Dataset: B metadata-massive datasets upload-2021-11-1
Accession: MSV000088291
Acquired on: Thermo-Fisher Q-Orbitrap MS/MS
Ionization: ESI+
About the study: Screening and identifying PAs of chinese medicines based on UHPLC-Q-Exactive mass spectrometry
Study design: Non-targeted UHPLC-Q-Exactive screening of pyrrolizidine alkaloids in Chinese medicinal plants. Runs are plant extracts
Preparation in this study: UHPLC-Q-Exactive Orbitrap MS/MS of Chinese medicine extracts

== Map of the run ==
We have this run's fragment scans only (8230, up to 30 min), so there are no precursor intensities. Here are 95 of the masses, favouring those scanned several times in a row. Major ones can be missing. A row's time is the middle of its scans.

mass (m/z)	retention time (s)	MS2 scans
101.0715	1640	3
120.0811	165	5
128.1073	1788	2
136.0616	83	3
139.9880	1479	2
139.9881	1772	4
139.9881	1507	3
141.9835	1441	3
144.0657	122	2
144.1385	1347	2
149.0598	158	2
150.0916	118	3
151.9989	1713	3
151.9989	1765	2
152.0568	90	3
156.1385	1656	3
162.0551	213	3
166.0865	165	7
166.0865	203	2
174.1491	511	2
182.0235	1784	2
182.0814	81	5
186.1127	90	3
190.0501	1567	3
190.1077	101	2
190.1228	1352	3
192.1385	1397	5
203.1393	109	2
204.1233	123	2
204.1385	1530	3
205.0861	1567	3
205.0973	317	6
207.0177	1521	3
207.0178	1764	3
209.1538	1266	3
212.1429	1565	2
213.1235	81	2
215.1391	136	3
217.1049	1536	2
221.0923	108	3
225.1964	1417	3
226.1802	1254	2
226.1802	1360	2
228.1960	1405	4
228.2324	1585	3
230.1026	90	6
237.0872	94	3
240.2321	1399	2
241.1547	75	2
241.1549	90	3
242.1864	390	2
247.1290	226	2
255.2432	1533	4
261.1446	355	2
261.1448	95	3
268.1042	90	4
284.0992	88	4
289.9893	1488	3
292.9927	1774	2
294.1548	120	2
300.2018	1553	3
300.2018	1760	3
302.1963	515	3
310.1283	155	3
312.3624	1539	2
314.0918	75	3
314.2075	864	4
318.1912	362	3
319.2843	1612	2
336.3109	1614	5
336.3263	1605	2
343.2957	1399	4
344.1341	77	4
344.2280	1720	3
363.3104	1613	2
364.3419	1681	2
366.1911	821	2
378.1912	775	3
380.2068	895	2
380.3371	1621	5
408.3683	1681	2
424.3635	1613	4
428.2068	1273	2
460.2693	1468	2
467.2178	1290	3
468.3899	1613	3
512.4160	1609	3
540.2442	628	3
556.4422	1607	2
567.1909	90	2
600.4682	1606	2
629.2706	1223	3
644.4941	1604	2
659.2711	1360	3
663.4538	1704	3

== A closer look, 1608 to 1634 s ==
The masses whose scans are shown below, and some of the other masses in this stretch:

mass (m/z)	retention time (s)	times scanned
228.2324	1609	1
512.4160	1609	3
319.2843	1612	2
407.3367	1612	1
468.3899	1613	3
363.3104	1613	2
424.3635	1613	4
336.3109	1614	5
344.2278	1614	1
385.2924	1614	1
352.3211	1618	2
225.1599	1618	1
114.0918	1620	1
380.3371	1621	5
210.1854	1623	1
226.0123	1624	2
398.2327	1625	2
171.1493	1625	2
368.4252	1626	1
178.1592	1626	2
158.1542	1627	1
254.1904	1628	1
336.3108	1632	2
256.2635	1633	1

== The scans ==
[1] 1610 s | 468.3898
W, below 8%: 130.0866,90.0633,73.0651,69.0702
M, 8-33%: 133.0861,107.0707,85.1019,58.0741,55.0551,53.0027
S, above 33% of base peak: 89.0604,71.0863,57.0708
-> [M+NH4]+ of C24H50O7; a weak lead is Hexaethylene glycol monododecyl ether, CCCCCCCCCCCCOCCOCCOCCOCCOCCOCCO or something close to it. Likely class: Organooxygen compounds.
Peak formulas, by exact mass: 53.0027 = C3HO+ | 55.0551 = C4H7+ | 57.0708 = C4H9+ | 69.0702 = C5H9+ | 71.0863 = C5H11+ | 73.0651 = C4H9O+ | 85.1019 = C6H13+ | 107.0707 = C4H11O3+

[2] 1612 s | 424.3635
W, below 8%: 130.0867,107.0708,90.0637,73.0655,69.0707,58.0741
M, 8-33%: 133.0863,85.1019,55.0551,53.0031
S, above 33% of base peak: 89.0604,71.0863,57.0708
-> [M+NH4]+ of C22H46O6; a weak lead is Laureth-5, CCCCCCCCCCCCOCCOCCOCCOCCOCCO or something close to it. Likely class: Organooxygen compounds.
Peak formulas, by exact mass: 53.0031 = C3HO+ | 55.0551 = C4H7+ | 57.0708 = C4H9+ | 69.0707 = C5H9+ | 71.0863 = C5H11+ | 73.0655 = C4H9O+ | 85.1019 = C6H13+ | 107.0708 = C4H11O3+

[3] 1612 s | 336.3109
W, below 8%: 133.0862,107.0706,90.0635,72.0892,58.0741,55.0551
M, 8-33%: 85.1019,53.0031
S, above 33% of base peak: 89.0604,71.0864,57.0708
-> Likely Triethylene Glycol Monododecyl Ether, CCCCCCCCCCCCOCCOCCOCCO or a close isomer (C18H38O4, [M+NH4]+). Likely class: Organooxygen compounds.
Peak formulas, by exact mass: 53.0031 = C3HO+ | 55.0551 = C4H7+ | 57.0708 = C4H9+ | 71.0864 = C5H11+ | 85.1019 = C6H13+ | 107.0706 = C4H11O3+

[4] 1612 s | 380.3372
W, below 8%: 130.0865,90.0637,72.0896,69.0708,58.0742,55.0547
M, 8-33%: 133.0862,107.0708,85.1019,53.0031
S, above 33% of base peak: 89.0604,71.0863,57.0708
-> [M+NH4]+ of C20H42O5; a weak lead is 3,6,9,12-Tetraoxatetracosan-1-ol, CCCCCCCCCCCCOCCOCCOCCOCCO or something close to it. Likely class: Organooxygen compounds.
Peak formulas, by exact mass: 53.0031 = C3HO+ | 55.0547 = C4H7+ | 57.0708 = C4H9+ | 69.0708 = C5H9+ | 71.0863 = C5H11+ | 85.1019 = C6H13+ | 107.0708 = C4H11O3+

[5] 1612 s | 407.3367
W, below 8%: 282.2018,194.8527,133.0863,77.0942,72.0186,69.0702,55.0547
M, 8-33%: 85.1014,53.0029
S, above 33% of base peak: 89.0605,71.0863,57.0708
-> Comes out with scan 2, and together they fit one molecule, C22H46O6, as [M+NH4]+ there and [M+H]+ here. Likely Laureth-5, CCCCCCCCCCCCOCCOCCOCCOCCOCCO or a close isomer (C22H46O6, [M+H]+). Likely class: Organooxygen compounds.
Peak formulas, by exact mass: 53.0029 = C3HO+ | 55.0547 = C4H7+ | 57.0708 = C4H9+ | 69.0702 = C5H9+ | 71.0863 = C5H11+ | 85.1014 = C6H13+

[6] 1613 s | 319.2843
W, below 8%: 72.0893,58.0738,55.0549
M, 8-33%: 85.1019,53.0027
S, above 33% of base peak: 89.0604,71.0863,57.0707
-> Elutes with scan 3, and together they fit one molecule, C18H38O4, as [M+NH4]+ there and [M+H]+ here. Level 2: Triethylene Glycol Monododecyl Ether | C18H38O4 | [M+H]+ | CCCCCCCCCCCCOCCOCCOCCO Chain, branch and double-bond positions are not determined.
Peak formulas, by exact mass: 57.0707 = C4H9+ | 71.0863 = C5H11+ | 85.1019 = C6H13+

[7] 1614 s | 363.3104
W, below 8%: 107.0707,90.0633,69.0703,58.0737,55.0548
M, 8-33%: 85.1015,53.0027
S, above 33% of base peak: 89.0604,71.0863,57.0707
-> Likely 3,6,9,12-Tetraoxatetracosan-1-ol, CCCCCCCCCCCCOCCOCCOCCOCCO or a close isomer (C20H42O5, [M+H]+). Likely class: Organooxygen compounds.
Peak formulas, by exact mass: 53.0027 = C3HO+ | 55.0548 = C4H7+ | 57.0707 = C4H9+ | 69.0703 = C5H9+ | 71.0863 = C5H11+ | 85.1015 = C6H13+ | 107.0707 = C4H11O3+

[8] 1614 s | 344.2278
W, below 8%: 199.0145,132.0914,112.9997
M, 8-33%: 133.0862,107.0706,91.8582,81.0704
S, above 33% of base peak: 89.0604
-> Likely heptaethylene glycol, OCCOCCOCCOCCOCCOCCOCCO (C14H30O8, [M+NH4]+). Likely class: Organooxygen compounds.
Structure candidates for C14H30O8 [M+NH4]+, most likely first: heptaethylene glycol, OCCOCCOCCOCCOCCOCCOCCO 87% | something else 13%
Peak formulas, by exact mass: 81.0704 = C6H9+ | 89.0604 = C4H9O2+ (piece *CCOCCO) | 107.0706 = C4H11O3+ (piece *OCCOCCO) | 133.0862 = C6H13O3+ (piece *CCOCCOCCO)

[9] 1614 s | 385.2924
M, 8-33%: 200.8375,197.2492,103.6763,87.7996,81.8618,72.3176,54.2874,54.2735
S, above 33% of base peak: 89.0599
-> Elutes with scan 7, and the two masses fit one molecule, C20H42O5, as [M+H]+ there and [M+Na]+ here. So this ion is probably C20H42NaO5+.

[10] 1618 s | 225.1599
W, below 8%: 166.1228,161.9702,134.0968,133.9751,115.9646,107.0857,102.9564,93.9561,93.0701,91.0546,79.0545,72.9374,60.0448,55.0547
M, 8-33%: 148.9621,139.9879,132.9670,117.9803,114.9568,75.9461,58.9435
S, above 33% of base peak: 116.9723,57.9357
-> Low-mass fragments fit 166.1228 C10H16NO+, 134.0968 C9H12N+, 107.0857 C8H11+, 93.0701 C7H9+, 91.0546 C7H7+, 79.0545 C6H7+, 60.0448 C2H6NO+.

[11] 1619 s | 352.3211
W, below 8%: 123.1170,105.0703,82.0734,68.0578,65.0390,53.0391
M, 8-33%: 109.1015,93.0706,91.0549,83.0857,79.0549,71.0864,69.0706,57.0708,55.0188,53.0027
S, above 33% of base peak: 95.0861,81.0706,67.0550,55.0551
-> The ion is C22H42NO2+.
Peak formulas, by exact mass: 53.0027 = C3HO+ | 53.0391 = C4H5+ | 55.0188 = C3H3O+ | 55.0551 = C4H7+ | 57.0708 = C4H9+ | 65.0390 = C5H5+ | 67.0550 = C5H7+ | 69.0706 = C5H9+ | 71.0864 = C5H11+ | 79.0549 = C6H7+ | 81.0706 = C6H9+ | 83.0857 = C6H11+ | 91.0549 = C7H7+ | 93.0706 = C7H9+ | 95.0861 = C7H11+ | 105.0703 = C8H9+ | 109.1015 = C8H13+ | 123.1170 = C9H15+

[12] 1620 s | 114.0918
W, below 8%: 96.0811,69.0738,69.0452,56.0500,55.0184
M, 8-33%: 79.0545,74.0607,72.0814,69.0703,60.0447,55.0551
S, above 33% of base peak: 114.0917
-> [M+H]+ of C6H11NO; best candidate, uncertain: Caprolactam, OC1=NCCCCC1.
Structure candidates, most likely first: Caprolactam, OC1=NCCCCC1 as [M+H]+ 50% | beta-Homovaline, CC(C)C(N)CC(=O)O as [M+H-H2O]+ 5% | something else 45%
Peak formulas, by exact mass: 55.0184 = C3H3O+ | 55.0551 = C4H7+ | 56.0500 = C3H6N+ | 60.0447 = C2H6NO+ | 69.0703 = C5H9+ | 72.0814 = C4H10N+ | 74.0607 = C3H8NO+ | 79.0545 = C6H7+ | 96.0811 = C6H10N+ | 114.0917 = precursor

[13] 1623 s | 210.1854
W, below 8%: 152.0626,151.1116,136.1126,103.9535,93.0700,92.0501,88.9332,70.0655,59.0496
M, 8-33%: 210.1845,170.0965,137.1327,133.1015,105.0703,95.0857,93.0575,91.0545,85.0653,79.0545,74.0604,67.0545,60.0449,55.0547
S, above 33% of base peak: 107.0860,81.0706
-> The ion is C13H24NO+.
Peak formulas, by exact mass: 55.0547 = C4H7+ | 59.0496 = C3H7O+ | 60.0449 = C2H6NO+ | 67.0545 = C5H7+ | 70.0655 = C4H8N+ | 74.0604 = C3H8NO+ | 79.0545 = C6H7+ | 81.0706 = C6H9+ | 85.0653 = C5H9O+ | 91.0545 = C7H7+ | 92.0501 = C6H6N+ | 93.0575 = C6H7N+• | 93.0700 = C7H9+ | 95.0857 = C7H11+ | 105.0703 = C8H9+ | 107.0860 = C8H11+ | 133.1015 = C10H13+ | 136.1126 = C9H14N+ | 137.1327 = C10H17+ | 151.1116 = C10H15O+ | 210.1845 = precursor

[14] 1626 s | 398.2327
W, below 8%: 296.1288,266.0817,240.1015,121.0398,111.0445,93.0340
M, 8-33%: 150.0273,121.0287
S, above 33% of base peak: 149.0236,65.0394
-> C24H31NO4, seen as [M+H]+. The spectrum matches Diethylamino hydroxybenzoyl hexyl benzoate, CCCCCCOC(=O)c1ccccc1C(=O)c1ccc(N(CC)CC)cc1O (MSI level 2). Compound class: Benzenoids / Benzene and substituted derivatives.
Peak formulas, by exact mass: 65.0394 = C5H5+ | 93.0340 = C6H5O+ | 111.0445 = C6H7O2+ | 121.0287 = C7H5O2+ | 149.0236 = C8H5O3+ | 296.1288 = C18H18NO3+ (piece *C(=O)c1ccccc1C(=O)c1ccc(N(CC)CC)cc1O)

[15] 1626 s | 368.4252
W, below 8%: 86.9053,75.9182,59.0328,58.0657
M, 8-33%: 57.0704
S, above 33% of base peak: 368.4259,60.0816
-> Likely docosyl(trimethyl)azanium, CCCCCCCCCCCCCCCCCCCCCC[N+](C)(C)C or a close isomer (C25H54N, [M]+). Likely class: Organonitrogen compounds.
Peak formulas, by exact mass: 57.0704 = C4H9+ | 58.0657 = C3H8N+ | 60.0816 = C3H10N+ | 368.4259 = precursor

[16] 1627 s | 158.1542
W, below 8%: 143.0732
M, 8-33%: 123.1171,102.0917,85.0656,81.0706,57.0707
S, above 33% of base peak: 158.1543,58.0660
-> Likely 2,2,6,6-Tetramethyl-4-piperidinol, CC1(C)CC(O)CC(C)(C)N1 (C9H19NO, [M+H]+).
Structure candidates for C9H19NO [M+H]+, most likely first: 2,2,6,6-Tetramethyl-4-piperidinol, CC1(C)CC(O)CC(C)(C)N1 76% | something else 24%
Peak formulas, by exact mass: 57.0707 = C4H9+ | 58.0660 = C3H8N+ | 81.0706 = C6H9+ | 85.0656 = C5H9O+ | 102.0917 = C5H12NO+ | 123.1171 = C9H15+ | 158.1543 = precursor

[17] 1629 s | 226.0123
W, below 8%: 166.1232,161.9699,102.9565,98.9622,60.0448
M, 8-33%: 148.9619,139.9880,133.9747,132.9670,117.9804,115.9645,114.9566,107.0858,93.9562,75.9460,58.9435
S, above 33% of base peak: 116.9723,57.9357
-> Reads as inorganic or metal-containing ion.

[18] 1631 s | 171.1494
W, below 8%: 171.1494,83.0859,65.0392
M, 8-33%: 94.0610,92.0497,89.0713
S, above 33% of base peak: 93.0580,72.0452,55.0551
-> C9H19N2O+; most likely C9H18N2O as [M+H]+. No structure assigned.
Structure candidates for C9H18N2O [M+H]+, most likely first: 3-Cyclohexyl-1,1-dimethylurea, CN(C)C(=O)NC1CCCCC1 35% | something else 65%
Peak formulas, by exact mass: 55.0551 = C4H7+ | 65.0392 = C5H5+ | 72.0452 = C3H6NO+ | 83.0859 = C6H11+ | 89.0713 = C3H9N2O+ | 92.0497 = C6H6N+ | 93.0580 = C6H7N+• | 171.1494 = precursor

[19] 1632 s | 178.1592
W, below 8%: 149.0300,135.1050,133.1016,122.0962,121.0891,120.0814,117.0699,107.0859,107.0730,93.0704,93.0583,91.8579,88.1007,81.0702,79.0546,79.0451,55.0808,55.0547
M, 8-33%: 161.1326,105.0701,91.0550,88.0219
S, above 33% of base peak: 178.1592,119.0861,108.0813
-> C12H20N+; most likely C12H19N as [M+H]+. No structure assigned.
Peak formulas, by exact mass: 55.0547 = C4H7+ | 79.0546 = C6H7+ | 81.0702 = C6H9+ | 91.0550 = C7H7+ | 93.0704 = C7H9+ | 105.0701 = C8H9+ | 107.0859 = C8H11+ | 108.0813 = C7H10N+ | 119.0861 = C9H11+ | 120.0814 = C8H10N+ | 122.0962 = C8H12N+ | 133.1016 = C10H13+ | 135.1050 = C9H13N+• | 161.1326 = C12H17+ | 178.1592 = precursor

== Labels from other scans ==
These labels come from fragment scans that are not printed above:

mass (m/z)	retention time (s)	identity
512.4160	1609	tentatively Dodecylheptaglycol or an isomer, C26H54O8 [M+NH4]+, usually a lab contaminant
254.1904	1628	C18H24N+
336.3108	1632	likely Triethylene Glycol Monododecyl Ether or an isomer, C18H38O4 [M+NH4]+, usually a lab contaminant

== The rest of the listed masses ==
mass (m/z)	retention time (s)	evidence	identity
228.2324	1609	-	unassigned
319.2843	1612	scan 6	putatively Triethylene Glycol Monododecyl Ether or an isomer, C18H38O4 [M+H]+, usually a lab contaminant
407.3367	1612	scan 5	likely Laureth-5 or an isomer, C22H46O6 [M+H]+, usually a lab contaminant
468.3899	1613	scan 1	tentatively Hexaethylene glycol monododecyl ether or an isomer, C24H50O7 [M+NH4]+, usually a lab contaminant
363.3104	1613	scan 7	likely 3,6,9,12-Tetraoxatetracosan-1-ol or an isomer, C20H42O5 [M+H]+, usually a lab contaminant
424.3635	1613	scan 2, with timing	probably [M+NH4]+ of the molecule that gives 407.3367 (likely Laureth-5 or an isomer), usually a lab contaminant
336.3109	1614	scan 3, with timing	probably [M+NH4]+ of the molecule that gives 319.2843 (putatively Triethylene Glycol Monododecyl Ether or an isomer), usually a lab contaminant
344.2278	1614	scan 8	likely heptaethylene glycol, C14H30O8 [M+NH4]+, usually a lab contaminant
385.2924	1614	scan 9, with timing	probably [M+Na]+ of the molecule that gives 363.3104 (likely 3,6,9,12-Tetraoxatetracosan-1-ol or an isomer), usually a lab contaminant
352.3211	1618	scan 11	C22H42NO2+
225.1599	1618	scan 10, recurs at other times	unassigned (perhaps background, or a peak's tail)
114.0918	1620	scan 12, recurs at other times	tentatively Caprolactam, C6H11NO [M+H]+, usually a lab contaminant (perhaps background, or a peak's tail)
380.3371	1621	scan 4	tentatively 3,6,9,12-Tetraoxatetracosan-1-ol or an isomer, C20H42O5 [M+NH4]+, usually a lab contaminant
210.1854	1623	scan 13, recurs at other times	C13H24NO+ (perhaps background, or a peak's tail)
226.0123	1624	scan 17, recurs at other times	probably an inorganic or metal-containing ion (perhaps background, or a peak's tail)
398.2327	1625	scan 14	putatively Diethylamino hydroxybenzoyl hexyl benzoate, C24H31NO4 [M+H]+
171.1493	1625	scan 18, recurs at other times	probably C9H18N2O [M+H]+ (perhaps background, or a peak's tail)
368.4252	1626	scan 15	likely docosyl(trimethyl)azanium or an isomer, C25H54N [M]+, usually a lab contaminant
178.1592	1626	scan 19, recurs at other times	probably C12H19N [M+H]+ (perhaps background, or a peak's tail)
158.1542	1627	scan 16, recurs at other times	likely 2,2,6,6-Tetramethyl-4-piperidinol, C9H19NO [M+H]+, usually a lab contaminant (perhaps background, or a peak's tail)
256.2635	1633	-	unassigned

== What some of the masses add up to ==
- At 1612 s, 2 masses probably come from one molecule, putatively Triethylene Glycol Monododecyl Ether or an isomer (C18H38O4), usually a lab contaminant: 319.2843 [M+H]+ and 336.3109 [M+NH4]+.
- At 1612 s, 2 masses probably come from one molecule, likely Laureth-5 or an isomer (C22H46O6), usually a lab contaminant: 407.3367 [M+H]+ and 424.3635 [M+NH4]+.
- At 1613 s, 2 masses probably come from one molecule, likely 3,6,9,12-Tetraoxatetracosan-1-ol or an isomer (C20H42O5), usually a lab contaminant: 363.3104 [M+H]+ and 385.2924 [M+Na]+.